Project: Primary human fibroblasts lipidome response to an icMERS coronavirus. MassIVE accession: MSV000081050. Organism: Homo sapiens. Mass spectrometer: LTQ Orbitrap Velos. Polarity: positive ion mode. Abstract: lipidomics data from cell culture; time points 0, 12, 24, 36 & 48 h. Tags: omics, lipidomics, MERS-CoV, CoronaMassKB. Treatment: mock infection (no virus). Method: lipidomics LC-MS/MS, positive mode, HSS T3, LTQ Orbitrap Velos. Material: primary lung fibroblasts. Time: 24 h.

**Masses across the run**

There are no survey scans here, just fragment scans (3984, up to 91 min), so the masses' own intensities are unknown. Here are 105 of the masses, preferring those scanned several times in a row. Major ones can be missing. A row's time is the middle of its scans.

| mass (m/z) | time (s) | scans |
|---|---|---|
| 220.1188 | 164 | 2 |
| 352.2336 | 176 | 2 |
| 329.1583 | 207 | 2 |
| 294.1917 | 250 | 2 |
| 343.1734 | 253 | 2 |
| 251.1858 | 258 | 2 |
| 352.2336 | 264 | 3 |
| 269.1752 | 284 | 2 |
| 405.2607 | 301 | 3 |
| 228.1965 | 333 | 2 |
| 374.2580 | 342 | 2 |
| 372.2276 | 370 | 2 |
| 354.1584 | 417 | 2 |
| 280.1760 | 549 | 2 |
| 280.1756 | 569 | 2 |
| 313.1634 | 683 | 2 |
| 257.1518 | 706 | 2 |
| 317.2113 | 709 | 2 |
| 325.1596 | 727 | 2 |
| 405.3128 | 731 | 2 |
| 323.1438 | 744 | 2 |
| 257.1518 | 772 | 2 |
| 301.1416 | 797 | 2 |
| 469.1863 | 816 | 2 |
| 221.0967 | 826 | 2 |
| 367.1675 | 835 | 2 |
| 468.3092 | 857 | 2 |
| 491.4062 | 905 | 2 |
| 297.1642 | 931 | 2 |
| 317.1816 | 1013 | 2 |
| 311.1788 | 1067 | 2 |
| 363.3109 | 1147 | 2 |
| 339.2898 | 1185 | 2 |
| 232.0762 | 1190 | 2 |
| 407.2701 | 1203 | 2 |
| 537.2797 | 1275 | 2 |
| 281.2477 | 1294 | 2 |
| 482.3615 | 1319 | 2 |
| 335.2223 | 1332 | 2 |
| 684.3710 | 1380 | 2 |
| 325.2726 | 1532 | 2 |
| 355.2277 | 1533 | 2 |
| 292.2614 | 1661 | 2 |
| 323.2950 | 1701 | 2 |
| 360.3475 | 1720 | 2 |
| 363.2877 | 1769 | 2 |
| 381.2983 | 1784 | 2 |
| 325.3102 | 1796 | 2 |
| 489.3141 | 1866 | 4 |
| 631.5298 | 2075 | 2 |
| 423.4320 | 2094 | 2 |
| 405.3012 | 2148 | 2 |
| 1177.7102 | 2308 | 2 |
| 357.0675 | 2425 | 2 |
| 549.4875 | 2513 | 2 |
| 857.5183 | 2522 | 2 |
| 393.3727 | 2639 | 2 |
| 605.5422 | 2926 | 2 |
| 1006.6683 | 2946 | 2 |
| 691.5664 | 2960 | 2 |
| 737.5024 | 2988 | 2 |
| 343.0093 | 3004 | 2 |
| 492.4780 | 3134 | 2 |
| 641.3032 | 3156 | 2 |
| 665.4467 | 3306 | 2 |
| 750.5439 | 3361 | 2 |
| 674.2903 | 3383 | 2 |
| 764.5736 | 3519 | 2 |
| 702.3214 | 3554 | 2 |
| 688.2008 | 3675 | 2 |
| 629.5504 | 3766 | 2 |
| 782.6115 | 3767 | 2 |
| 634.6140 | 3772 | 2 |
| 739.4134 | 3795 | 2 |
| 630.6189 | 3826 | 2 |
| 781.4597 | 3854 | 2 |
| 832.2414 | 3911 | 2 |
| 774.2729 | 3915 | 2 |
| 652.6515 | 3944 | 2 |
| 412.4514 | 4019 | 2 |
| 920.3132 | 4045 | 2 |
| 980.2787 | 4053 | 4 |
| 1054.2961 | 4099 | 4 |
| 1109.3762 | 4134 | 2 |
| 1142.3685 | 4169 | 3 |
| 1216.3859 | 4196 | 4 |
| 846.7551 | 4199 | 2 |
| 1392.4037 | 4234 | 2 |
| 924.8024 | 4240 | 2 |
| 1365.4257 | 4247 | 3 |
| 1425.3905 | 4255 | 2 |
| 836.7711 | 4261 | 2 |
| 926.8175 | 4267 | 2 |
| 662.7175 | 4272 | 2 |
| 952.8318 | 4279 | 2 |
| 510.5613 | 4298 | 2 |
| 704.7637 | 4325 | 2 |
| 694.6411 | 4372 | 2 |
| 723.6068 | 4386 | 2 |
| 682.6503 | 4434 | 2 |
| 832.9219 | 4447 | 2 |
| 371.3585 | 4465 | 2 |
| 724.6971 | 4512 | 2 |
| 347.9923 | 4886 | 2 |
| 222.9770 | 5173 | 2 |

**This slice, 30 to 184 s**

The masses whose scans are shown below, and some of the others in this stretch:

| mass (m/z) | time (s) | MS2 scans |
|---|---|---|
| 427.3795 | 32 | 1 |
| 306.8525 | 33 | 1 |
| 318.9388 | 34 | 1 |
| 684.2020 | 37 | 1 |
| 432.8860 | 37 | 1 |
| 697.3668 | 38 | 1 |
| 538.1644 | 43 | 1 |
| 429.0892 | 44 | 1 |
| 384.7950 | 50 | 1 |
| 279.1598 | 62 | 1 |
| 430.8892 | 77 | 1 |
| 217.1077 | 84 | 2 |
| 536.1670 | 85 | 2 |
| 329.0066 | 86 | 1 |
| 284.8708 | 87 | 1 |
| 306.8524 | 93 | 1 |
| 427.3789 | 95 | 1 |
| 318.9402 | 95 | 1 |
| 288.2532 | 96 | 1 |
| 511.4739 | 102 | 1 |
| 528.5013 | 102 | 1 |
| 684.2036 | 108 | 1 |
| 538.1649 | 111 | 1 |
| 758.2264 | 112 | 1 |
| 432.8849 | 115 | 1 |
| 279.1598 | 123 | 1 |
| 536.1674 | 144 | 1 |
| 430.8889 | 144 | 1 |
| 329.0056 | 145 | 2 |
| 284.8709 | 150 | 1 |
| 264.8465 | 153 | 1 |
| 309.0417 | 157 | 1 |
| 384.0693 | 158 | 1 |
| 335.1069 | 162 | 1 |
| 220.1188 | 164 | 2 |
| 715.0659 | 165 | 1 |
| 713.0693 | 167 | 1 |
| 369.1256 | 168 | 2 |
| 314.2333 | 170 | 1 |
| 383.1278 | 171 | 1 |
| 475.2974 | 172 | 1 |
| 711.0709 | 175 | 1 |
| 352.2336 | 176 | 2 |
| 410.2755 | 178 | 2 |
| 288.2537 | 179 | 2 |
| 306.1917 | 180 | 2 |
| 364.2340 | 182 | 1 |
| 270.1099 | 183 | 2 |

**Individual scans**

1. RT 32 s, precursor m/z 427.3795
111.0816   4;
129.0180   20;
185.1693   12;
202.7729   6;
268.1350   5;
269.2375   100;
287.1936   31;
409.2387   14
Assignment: Ion formula probably C26H51O4+. A better scan would help confirm this. Much of the strong signal is not assigned to this ion.

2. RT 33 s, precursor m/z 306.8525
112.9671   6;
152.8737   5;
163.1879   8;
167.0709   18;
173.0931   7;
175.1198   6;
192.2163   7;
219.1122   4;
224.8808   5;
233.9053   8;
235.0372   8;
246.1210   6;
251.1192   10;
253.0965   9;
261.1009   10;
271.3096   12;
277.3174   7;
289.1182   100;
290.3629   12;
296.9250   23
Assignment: Likely inorganic or metal-containing ion. A better scan would help confirm this. (p = 0.78)

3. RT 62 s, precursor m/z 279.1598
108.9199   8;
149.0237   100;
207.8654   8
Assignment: Likely formula C16H22O4 ([M+H]+, ion C16H23O4+). (p = 0.78).
Fragment ions:
  m/z 149.0237 C8H5O3+

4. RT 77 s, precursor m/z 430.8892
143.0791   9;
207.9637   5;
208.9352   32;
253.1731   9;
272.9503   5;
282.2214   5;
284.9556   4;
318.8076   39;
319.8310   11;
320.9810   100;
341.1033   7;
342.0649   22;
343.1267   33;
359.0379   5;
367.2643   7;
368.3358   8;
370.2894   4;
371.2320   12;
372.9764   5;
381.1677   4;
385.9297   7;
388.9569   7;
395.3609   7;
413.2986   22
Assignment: Likely inorganic or metal-containing ion. A better scan would help confirm this. (p = 0.78)

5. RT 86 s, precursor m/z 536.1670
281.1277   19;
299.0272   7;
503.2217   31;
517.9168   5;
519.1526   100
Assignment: Likely siloxane background ion. A better scan would help confirm this. (p = 0.93)

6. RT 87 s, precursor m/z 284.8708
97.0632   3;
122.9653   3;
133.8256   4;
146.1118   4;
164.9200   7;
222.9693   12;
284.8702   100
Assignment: Likely inorganic or metal-containing ion. (p = 0.65)

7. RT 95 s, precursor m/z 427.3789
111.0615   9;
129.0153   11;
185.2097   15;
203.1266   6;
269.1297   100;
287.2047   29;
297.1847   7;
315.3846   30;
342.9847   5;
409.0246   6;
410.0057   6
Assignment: Ion formula probably C26H51O4+. A better scan would help confirm this. Much of the strong signal is not assigned to this ion.

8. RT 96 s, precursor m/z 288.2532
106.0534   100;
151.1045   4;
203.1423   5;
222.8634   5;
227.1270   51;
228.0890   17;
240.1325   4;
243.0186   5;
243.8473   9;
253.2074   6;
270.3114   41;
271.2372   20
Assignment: Ion formula probably C16H34NO3+. A better scan would help confirm this. Much of the strong signal is not assigned to this ion.

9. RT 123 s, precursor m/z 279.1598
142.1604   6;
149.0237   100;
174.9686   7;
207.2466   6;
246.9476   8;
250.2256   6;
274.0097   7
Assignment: Likely formula C16H22O4 ([M+H]+, ion C16H23O4+). (p = 0.95).
Fragment ions:
  m/z 149.0237 C8H5O3+
Ranked candidates for C16H22O4 [M+H]+:
  25% Dibutyl phthalate, CCCCOC(=O)c1ccccc1C(=O)OCCCC
  7% Diisobutyl phthalate, CC(C)COC(=O)c1ccccc1C(=O)OCC(C)C
  6% Octyl hydrogen phthalate, CCCCCCCCOC(=O)c1ccccc1C(=O)O
  62% not listed

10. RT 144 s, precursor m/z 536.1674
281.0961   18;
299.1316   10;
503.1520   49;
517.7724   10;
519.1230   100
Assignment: Likely siloxane background ion. A better scan would help confirm this. (p = 0.93)

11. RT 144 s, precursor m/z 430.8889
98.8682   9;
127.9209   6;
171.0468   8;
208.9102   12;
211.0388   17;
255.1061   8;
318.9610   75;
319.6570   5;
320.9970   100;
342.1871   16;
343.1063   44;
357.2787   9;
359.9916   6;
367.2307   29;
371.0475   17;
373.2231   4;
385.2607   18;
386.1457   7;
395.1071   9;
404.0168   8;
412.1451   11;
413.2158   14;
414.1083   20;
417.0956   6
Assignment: Likely inorganic or metal-containing ion. A better scan would help confirm this. (p = 0.78)

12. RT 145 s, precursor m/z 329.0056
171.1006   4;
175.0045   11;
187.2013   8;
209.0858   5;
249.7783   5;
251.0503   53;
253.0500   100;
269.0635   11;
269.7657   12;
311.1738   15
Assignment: Likely inorganic or metal-containing ion. A better scan would help confirm this. (p = 0.78)

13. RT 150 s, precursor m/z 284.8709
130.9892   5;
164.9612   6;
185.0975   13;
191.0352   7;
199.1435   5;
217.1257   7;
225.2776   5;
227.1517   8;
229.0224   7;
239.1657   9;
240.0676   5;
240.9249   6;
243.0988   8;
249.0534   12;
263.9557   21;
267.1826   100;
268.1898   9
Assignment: Likely inorganic or metal-containing ion. A better scan would help confirm this. (p = 0.78)

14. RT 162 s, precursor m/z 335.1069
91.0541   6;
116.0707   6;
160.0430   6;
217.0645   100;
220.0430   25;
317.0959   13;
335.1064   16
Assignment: Neutral formula C16H18N2O4S ([M+H]+); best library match Penicillin G, SMILES CC1(C)SC2C(N=C(O)Cc3ccccc3)C(=O)N2C1C(=O)O.
Fragment ions:
  m/z 91.0541 C7H7+ benzyl/tropylium
  m/z 116.0707 C5H10NO2+
  m/z 160.0430 C6H10NO2S+
  m/z 217.0645 C8H13N2O3S+
  m/z 220.0430 C11H10NO2S+
  m/z 317.0959 C16H17N2O3S+ (H2O lost)
  m/z 335.1064 C16H19N2O4S+ precursor

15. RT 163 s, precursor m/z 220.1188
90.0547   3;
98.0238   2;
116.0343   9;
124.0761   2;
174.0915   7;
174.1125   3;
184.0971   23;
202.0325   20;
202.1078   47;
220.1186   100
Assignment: [M+H]+ of C9H17NO5; best candidate, uncertain: pantothenic acid, CC(C)(CO)C(O)C(=O)NCCC(=O)O. (p = 0.52).
Fragment ions:
  m/z 90.0547 C3H8NO2+
  m/z 98.0238 C4H4NO2+
  m/z 116.0343 C4H6NO3+
  m/z 124.0761 C7H10NO+
  m/z 174.1125 C8H16NO3+ (CH2O2 lost)
  m/z 184.0971 C9H14NO3+ (2 H2O lost)
  m/z 202.1078 C9H16NO4+ (H2O lost)
  m/z 220.1186 C9H18NO5+ precursor
Ranked candidates for C9H17NO5 [M+H]+:
  52% pantothenic acid, CC(C)(CO)C(O)C(=O)NCCC(=O)O
  48% not listed

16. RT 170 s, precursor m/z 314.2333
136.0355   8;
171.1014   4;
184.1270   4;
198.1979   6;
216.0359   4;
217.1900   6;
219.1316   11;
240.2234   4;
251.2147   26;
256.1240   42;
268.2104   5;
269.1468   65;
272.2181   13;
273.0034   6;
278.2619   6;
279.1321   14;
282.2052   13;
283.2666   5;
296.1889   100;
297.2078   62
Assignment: Ion formula probably C17H32NO4+. Much of the strong signal is not assigned to this ion.

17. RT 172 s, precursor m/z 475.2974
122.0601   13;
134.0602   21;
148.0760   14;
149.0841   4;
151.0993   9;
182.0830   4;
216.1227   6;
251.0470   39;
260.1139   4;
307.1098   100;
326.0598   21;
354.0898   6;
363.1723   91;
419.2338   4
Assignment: Ion formula probably C28H44O4P+. This spectrum alone may not be enough to confirm it. (p = 0.67).
Fragment ions:
  m/z 251.0470 C12H12O4P+
  m/z 307.1098 C16H20O4P+
  m/z 363.1723 C20H28O4P+
  m/z 419.2338 C24H36O4P+ (C4H8 lost)
Ranked candidates for C28H43O4P [M+H]+:
  22% bis(2,4-ditert-butylphenyl) hydrogen phosphate, CC(C)(C)c1ccc(OP(=O)(O)Oc2ccc(C(C)(C)C)cc2C(C)(C)C)c(C(C)(C)C)c1
  4% bis(3,5-ditert-butyl-4-hydroxyphenyl)phosphinic acid, CC(C)(C)c1cc(P(=O)(O)c2cc(C(C)(C)C)c(O)c(C(C)(C)C)c2)cc(C(C)(C)C)c1O
  3% CC(C)(C)c1cc(-c2cc(C(C)(C)C)cc(C(C)(C)C)c2OP(O)O)c(O)c(C(C)(C)C)c1
  3% bis(3,5-ditert-butylphenyl) hydrogen phosphate, CC(C)(C)c1cc(OP(=O)(O)Oc2cc(C(C)(C)C)cc(C(C)(C)C)c2)cc(C(C)(C)C)c1
  68% not listed

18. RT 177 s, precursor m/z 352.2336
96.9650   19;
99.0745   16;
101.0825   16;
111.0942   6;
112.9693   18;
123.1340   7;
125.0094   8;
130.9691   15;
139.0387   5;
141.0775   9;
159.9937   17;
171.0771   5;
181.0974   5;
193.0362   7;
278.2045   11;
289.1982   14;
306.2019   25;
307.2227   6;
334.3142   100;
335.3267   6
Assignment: The ion is C16H34NO7+. A better scan would help confirm this. Much of the strong signal is not assigned to this ion.

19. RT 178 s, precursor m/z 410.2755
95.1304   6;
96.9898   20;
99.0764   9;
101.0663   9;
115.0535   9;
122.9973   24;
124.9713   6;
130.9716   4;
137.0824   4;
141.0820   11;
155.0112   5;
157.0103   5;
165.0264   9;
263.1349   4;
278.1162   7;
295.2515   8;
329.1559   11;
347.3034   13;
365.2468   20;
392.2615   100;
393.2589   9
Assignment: Ion formula probably C19H40NO8+. A better scan would help confirm this. Much of the strong signal is not assigned to this ion.

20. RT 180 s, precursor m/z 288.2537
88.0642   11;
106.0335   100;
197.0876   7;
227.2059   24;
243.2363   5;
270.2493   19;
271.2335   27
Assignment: Ion formula probably C16H34NO3+. Much of the strong signal is not assigned to this ion.

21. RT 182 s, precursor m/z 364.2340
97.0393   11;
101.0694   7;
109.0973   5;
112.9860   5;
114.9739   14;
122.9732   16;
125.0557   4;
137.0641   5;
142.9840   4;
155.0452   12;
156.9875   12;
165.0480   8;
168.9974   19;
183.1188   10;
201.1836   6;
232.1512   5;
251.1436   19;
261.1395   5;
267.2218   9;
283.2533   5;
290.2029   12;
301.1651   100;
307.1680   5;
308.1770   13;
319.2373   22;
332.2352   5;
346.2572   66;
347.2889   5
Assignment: The ion is C17H34NO7+. A better scan would help confirm this. Much of the strong signal is not assigned to this ion.

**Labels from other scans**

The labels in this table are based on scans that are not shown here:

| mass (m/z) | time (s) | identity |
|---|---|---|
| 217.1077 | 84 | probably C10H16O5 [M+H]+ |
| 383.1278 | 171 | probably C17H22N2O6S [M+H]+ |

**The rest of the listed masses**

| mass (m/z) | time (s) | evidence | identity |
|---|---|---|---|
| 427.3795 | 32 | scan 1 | tentatively C26H51O4+ (the spectrum may be mixed) |
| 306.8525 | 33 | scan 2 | probably an inorganic or metal-containing ion |
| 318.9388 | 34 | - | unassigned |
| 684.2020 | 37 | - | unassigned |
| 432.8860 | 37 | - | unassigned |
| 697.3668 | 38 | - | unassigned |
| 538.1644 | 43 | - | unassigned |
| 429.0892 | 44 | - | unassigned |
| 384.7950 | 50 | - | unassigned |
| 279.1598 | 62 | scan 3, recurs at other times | probably C16H22O4 [M+H]+ (perhaps background, or a peak's tail) |
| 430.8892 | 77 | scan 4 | probably an inorganic or metal-containing ion |
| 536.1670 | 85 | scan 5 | probably a siloxane background ion |
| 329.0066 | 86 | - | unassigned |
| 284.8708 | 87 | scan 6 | probably an inorganic or metal-containing ion |
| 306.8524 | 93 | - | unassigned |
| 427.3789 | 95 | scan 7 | tentatively C26H51O4+ (the spectrum may be mixed) |
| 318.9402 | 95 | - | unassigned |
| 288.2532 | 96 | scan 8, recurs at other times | tentatively C16H34NO3+ (the spectrum may be mixed) (perhaps background, or a peak's tail) |
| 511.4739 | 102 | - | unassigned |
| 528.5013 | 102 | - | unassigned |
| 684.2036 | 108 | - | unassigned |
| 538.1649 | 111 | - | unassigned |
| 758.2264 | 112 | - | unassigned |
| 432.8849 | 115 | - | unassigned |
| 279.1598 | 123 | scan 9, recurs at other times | probably C16H22O4 [M+H]+ (perhaps background, or a peak's tail) |
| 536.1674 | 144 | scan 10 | probably a siloxane background ion |
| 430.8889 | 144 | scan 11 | probably an inorganic or metal-containing ion |
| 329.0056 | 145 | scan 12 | probably an inorganic or metal-containing ion |
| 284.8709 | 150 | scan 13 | probably an inorganic or metal-containing ion |
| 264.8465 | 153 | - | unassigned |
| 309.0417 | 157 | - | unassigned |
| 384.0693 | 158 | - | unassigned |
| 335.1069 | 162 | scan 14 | putatively Penicillin G, C16H18N2O4S [M+H]+ |
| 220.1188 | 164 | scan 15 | tentatively pantothenic acid, C9H17NO5 [M+H]+ |
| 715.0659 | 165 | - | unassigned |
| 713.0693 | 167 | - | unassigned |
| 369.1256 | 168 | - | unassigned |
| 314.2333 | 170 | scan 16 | tentatively C17H32NO4+ (the spectrum may be mixed) |
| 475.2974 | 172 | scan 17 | tentatively C28H44O4P+ |
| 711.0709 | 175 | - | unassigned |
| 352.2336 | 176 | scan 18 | probably C16H34NO7+ (the spectrum may be mixed) |
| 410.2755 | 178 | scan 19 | tentatively C19H40NO8+ (the spectrum may be mixed) |
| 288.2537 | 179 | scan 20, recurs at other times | tentatively C16H34NO3+ (the spectrum may be mixed) (perhaps background, or a peak's tail) |
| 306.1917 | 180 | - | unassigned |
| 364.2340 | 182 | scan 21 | probably C17H34NO7+ (the spectrum may be mixed) |
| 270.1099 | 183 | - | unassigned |